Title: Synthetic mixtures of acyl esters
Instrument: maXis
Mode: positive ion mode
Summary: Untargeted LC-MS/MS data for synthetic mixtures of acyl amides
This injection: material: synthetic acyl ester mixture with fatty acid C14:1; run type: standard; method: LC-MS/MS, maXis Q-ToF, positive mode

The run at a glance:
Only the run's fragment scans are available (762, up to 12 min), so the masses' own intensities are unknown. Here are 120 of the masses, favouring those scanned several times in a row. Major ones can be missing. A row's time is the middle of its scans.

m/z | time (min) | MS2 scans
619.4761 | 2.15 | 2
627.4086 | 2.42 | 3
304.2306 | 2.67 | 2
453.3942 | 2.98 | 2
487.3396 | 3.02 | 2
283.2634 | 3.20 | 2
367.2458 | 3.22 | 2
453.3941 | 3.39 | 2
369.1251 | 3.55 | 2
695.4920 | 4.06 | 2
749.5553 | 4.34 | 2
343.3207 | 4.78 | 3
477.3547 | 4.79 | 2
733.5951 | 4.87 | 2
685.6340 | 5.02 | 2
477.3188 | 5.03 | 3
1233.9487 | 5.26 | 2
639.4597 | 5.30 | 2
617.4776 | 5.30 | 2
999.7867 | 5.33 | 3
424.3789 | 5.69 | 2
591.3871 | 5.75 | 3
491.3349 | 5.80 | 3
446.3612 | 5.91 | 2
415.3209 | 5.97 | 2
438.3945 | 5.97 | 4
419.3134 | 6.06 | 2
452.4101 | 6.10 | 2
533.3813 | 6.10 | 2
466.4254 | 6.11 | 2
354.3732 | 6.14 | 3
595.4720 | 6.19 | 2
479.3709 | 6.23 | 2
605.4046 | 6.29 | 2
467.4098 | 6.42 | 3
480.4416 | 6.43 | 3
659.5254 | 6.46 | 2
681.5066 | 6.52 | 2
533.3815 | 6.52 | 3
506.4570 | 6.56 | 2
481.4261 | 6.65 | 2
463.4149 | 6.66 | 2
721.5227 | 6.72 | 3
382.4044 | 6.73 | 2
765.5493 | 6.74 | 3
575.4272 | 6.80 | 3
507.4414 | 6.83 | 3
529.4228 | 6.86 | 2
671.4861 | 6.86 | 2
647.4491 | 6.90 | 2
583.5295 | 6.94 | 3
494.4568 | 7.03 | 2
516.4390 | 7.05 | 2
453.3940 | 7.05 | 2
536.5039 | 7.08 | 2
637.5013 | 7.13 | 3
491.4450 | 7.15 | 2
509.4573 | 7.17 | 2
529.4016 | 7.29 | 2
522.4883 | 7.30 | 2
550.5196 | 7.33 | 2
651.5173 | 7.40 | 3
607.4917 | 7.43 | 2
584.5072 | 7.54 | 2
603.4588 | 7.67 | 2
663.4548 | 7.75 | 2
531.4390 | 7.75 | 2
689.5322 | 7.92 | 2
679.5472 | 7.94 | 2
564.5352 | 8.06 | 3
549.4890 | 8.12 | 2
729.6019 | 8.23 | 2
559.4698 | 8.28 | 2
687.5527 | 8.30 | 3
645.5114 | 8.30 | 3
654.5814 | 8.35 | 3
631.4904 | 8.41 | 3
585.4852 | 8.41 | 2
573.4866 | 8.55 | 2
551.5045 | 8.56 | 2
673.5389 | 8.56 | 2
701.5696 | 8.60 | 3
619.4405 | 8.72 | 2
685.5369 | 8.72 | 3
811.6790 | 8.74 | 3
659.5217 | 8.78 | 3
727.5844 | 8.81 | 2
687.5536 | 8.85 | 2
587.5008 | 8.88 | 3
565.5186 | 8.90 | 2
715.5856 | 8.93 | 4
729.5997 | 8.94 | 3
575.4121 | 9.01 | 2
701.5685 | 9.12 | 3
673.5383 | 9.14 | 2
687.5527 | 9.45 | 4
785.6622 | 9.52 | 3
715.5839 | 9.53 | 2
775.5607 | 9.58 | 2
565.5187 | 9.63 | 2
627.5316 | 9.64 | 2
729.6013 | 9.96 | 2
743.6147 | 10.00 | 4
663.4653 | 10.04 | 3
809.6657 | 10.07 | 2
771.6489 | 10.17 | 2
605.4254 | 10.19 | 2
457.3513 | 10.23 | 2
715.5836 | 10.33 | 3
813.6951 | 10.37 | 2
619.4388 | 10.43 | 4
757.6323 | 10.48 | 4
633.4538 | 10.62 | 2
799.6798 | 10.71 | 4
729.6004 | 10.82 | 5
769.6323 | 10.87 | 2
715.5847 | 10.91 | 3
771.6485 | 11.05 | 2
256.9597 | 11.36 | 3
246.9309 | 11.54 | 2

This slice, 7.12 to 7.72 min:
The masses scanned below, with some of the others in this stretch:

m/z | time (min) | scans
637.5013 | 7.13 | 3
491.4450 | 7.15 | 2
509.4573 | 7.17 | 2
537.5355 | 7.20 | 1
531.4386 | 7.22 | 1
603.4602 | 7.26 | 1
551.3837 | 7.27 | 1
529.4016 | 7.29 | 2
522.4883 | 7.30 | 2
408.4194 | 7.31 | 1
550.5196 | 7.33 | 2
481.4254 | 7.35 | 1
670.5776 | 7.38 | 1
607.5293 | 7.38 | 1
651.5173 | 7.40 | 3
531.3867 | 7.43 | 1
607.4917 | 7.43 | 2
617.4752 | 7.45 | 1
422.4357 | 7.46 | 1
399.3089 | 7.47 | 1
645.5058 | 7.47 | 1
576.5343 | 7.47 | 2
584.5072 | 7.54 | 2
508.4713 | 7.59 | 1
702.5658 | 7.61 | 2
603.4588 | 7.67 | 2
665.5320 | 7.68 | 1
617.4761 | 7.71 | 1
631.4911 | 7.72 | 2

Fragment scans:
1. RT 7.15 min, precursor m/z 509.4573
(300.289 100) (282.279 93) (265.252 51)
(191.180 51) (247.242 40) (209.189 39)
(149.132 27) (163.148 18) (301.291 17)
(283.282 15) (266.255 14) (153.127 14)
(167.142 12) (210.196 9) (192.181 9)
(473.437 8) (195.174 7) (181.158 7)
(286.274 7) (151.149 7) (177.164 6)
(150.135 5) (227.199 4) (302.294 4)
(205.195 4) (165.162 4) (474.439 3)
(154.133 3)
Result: The ion is C32H61O4+. Likely class: Fatty Acyls.
Assigned peaks: 149.132: C11H17+ | 151.149: C11H19+ | 153.127: C10H17O+ | 163.148: C12H19+ | 167.142: C11H19O+ | 177.164: C13H21+ | 181.158: C12H21O+ | 191.180: C14H23+ | 195.174: C13H23O+ | 209.189: C14H25O+ | 247.242: C18H31+ | 265.252: C18H33O+

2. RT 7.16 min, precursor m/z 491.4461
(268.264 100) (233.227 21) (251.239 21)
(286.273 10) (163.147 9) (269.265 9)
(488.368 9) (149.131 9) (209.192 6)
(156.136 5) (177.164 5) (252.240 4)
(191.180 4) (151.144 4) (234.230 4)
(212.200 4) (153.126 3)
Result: Ion formula probably C32H59O3+. This ion alone may not settle the call. Some main peaks are unassigned, so the spectrum may be mixed.

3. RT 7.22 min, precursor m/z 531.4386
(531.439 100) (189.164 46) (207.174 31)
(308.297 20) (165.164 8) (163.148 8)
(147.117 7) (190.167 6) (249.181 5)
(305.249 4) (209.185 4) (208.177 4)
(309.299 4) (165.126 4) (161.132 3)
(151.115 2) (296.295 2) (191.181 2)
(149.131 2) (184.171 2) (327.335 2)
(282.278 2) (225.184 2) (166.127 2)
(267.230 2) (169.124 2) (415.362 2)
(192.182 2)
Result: Tentatively 8-[(Z)-hexadec-9-enoyl]oxyhexadecanoic acid, CCCCCCC=CCCCCCCCC(=O)OC(CCCCCCCC)CCCCCCC(=O)O or a related isomer (C32H60O4, [M+Na]+). Likely class: Fatty Acyls. This ion alone may not settle the call.
Assigned peaks: 147.117: C11H15+ | 149.131: C11H17+ | 161.132: C12H17+ | 163.148: C12H19+ | 165.164: C12H21+ | 189.164: C14H21+ | 207.174: C14H23O+ | 225.184: C14H25O2+ | 249.181: C14H26NaO2+ | 267.230: C15H32NaO2+ | 531.439: precursor

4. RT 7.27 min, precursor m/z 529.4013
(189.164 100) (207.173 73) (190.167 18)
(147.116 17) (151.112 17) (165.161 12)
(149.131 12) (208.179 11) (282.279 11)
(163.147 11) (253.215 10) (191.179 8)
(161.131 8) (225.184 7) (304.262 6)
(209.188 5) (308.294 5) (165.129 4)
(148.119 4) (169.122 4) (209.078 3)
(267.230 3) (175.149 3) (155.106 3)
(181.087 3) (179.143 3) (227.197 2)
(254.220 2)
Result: By mass alone: 151.112 C10H15O+, 147.116 C11H15+. No confident formula. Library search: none.

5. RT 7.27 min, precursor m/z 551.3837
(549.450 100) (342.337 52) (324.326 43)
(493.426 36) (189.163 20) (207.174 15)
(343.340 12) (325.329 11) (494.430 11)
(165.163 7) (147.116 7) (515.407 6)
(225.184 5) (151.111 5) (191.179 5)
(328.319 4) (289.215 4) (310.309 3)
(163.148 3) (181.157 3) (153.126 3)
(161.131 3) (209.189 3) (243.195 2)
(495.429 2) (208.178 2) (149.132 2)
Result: By mass alone: 165.163 C12H21+, 147.116 C11H15+. No confident formula. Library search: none.

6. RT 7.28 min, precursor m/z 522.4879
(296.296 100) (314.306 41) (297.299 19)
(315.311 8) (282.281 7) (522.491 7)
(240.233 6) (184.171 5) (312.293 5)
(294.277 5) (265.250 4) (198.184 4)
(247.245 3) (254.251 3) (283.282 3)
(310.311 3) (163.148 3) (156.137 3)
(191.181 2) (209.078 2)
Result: Ion formula probably C33H64NO3+. A better scan would help confirm this.

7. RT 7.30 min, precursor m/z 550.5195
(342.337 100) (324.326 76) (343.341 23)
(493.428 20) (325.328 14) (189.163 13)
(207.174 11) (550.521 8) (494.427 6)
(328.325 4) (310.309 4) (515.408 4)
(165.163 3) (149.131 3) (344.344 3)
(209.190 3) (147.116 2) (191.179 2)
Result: Ranked ion formulas (unconfirmed): C35H68NO3+, score 0.74. If right, neutral C35H67NO3, [M+H]+. Assuming C35H68NO3+: fragment formulas: 342.337 C21H44NO2+, 324.326 C21H42NO+, 207.174 C14H23O+, 189.163 C14H21+. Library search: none.

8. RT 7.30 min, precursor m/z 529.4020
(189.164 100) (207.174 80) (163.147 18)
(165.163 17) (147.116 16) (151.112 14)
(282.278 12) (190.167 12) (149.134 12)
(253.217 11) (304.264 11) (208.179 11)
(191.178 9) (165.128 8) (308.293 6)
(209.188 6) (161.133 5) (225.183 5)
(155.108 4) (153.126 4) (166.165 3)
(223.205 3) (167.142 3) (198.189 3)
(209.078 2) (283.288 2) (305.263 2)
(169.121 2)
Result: By mass alone: 163.147 C12H19+, 147.116 C11H15+. No confident formula. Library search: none.

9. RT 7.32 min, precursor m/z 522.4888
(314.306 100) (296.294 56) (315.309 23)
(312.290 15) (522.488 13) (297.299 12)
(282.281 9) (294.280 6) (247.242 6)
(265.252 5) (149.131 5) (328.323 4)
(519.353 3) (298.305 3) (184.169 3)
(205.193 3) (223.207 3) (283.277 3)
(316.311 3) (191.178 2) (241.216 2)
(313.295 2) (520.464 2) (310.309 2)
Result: Ion formula probably C33H64NO3+. A better scan would help confirm this.
Assigned peaks: 247.242: C18H31+ | 265.252: C18H33O+ | 296.294: C19H38NO+ | 314.306: C19H40NO2+ | 522.488: precursor

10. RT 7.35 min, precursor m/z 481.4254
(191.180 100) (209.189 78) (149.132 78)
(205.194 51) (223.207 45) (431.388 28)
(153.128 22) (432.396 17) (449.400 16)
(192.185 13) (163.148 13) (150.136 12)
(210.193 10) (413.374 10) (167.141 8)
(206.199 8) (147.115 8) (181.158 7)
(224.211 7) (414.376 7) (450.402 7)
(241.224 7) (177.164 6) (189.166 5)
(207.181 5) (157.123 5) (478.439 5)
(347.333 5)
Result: The ion is C30H57O4+. Likely class: Fatty Acyls. A better scan would help confirm this.
Assigned peaks: 149.132: C11H17+ | 153.128: C10H17O+ | 163.148: C12H19+ | 177.164: C13H21+ | 181.158: C12H21O+ | 205.194: C15H25+ | 209.189: C14H25O+ | 431.388: C29H51O2+ | 432.396: C29H52O2+•

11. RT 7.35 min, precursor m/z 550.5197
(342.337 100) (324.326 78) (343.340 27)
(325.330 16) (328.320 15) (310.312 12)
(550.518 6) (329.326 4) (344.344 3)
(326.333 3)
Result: Ranked ion formulas (unconfirmed): C35H68NO3+, score 0.84. If right, neutral C35H67NO3, [M+H]+. Assuming C35H68NO3+: fragments: 342.337 C21H44NO2+, 328.320 C20H42NO2+, 324.326 C21H42NO+. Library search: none.

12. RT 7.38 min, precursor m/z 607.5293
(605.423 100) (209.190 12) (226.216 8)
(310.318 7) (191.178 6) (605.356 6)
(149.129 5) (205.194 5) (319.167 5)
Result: Ion formula probably C38H71O5+. A better scan would help confirm this.

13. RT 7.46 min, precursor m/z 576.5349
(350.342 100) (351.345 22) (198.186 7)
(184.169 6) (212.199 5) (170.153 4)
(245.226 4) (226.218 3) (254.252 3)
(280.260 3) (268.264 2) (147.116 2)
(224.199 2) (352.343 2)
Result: Ranked ion formulas (unconfirmed): C37H70NO3+, score 0.71. If right, neutral C37H69NO3, [M+H]+. Assuming C37H70NO3+: assigned ions: 350.342 C23H44NO+, 212.199 C13H26NO+, 198.186 C12H24NO+, 184.169 C11H22NO+. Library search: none.

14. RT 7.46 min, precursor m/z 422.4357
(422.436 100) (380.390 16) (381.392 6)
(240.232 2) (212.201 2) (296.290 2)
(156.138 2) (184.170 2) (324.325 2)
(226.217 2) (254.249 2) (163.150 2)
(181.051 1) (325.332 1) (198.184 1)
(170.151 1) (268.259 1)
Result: Ion formula probably C28H56NO+.

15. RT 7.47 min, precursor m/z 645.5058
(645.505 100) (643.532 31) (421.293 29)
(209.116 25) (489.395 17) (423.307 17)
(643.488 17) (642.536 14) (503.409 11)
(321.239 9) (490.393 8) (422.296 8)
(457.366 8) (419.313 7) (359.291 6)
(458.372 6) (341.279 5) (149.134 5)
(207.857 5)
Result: Ion formula probably C38H70NaO6+. A better scan would help confirm this.
Assigned peaks: 209.116: C12H17O3+ | 321.239: C18H34NaO3+ | 359.291: C22H40NaO2+ | 419.313: C24H44NaO4+ | 421.293: C25H41O5+ | 423.307: C23H44NaO5+ | 457.366: C28H50NaO3+ | 503.409: C32H55O4+ | 645.505: precursor
Candidates for C38H70O6 [M+Na]+, with the chance of each: 15% CCCCCCC(O)CC=CCCCCCCCC(=O)OCCOC(=O)CCCCCCCC=CCC(O)CCCCCC | 85% not listed

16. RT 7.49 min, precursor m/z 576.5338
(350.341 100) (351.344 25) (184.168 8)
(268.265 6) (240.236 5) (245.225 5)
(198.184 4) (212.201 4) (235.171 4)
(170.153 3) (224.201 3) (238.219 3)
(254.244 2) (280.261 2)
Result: Ranked ion formulas (unconfirmed): C37H70NO3+, score 0.23. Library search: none.

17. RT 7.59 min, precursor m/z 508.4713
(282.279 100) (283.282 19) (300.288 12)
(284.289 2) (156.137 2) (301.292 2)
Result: Likely formula C32H61NO3 ([M+H]+, ion C32H62NO3+).
Assigned peaks: 282.279: C18H36NO+ | 300.288: C18H38NO2+

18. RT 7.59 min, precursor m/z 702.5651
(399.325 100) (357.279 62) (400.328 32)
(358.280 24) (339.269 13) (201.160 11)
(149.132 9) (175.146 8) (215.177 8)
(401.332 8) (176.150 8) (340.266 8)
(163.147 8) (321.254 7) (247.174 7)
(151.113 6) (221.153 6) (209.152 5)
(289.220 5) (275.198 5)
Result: By mass alone: 163.147 C12H19+, 149.132 C11H17+. No confident formula. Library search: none.

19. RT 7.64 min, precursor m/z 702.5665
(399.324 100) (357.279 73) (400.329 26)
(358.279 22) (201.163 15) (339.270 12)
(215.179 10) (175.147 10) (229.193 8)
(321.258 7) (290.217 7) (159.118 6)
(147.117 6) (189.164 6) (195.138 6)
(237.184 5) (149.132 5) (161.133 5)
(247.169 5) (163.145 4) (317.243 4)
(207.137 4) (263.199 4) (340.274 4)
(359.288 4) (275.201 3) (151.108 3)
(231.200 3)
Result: By mass alone: 161.133 C12H17+, 149.132 C11H17+. No confident formula. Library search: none.

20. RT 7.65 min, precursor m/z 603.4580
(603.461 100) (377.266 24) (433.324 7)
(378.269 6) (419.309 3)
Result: Likely formula C35H64O6 ([M+Na]+, ion C35H64NaO6+). Likely class: Fatty Acyls. A better scan would help confirm this.
Assigned peaks: 377.266: C21H38NaO4+ | 603.461: precursor
Candidates for C35H64O6 [M+Na]+, with the chance of each: 6% Corossoline, CCCCCCCCCCCCC(O)C1CCC(C(O)CCCCC(O)CCCCCCCC2=CC(C)OC2=O)O1 | 4% Giganin, CCCCCCCCCCCCCCC(O)C(O)CCC=CCCC(O)CCCCCC(O)CC1=CC(C)OC1=O | 3% Murisolin, CCCCCCCCCCCCC(O)C1CCC(C(O)CCCCCCCCCCC(O)CC2=CC(C)OC2=O)O1 | 87% not listed

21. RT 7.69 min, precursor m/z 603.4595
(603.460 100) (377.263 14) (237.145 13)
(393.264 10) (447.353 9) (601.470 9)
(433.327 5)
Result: The ion is C35H64NaO6+. A better scan would help confirm this.

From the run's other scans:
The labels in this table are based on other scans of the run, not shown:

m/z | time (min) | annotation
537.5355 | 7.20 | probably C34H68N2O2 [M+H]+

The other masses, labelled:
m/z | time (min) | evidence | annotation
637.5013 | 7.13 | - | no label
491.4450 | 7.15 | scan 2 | tentatively C32H59O3+ (the spectrum may be mixed)
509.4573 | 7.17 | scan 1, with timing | probably [M+H]+ of the molecule that gives 531.4386 (tentatively 8-[(Z)-hexadec-9-enoyl]oxyhexadecanoic acid or an isomer)
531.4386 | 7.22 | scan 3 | tentatively 8-[(Z)-hexadec-9-enoyl]oxyhexadecanoic acid or an isomer, C32H60O4 [M+Na]+
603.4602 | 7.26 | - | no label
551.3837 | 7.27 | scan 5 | no label
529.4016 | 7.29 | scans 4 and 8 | no label
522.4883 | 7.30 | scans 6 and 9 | tentatively C33H64NO3+
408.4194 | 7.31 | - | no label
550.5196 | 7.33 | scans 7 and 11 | no label
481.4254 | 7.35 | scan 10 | probably C30H57O4+
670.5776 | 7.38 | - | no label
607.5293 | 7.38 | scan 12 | tentatively C38H71O5+
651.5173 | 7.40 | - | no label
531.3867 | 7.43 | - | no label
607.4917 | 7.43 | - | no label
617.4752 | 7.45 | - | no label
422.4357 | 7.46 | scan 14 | tentatively C28H56NO+
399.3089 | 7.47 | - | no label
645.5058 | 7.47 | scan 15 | tentatively C38H70NaO6+
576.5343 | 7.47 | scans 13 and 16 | no label
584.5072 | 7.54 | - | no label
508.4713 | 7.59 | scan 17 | probably C32H61NO3 [M+H]+
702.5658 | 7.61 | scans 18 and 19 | no label
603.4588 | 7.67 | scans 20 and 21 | probably C35H64O6 [M+Na]+
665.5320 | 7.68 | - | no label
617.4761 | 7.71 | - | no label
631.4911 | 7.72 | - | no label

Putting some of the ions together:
- At 7.22 min, 2 masses probably come from one molecule, tentatively 8-[(Z)-hexadec-9-enoyl]oxyhexadecanoic acid or an isomer (C32H60O4): 531.4386 [M+Na]+ and 509.4573 [M+H]+.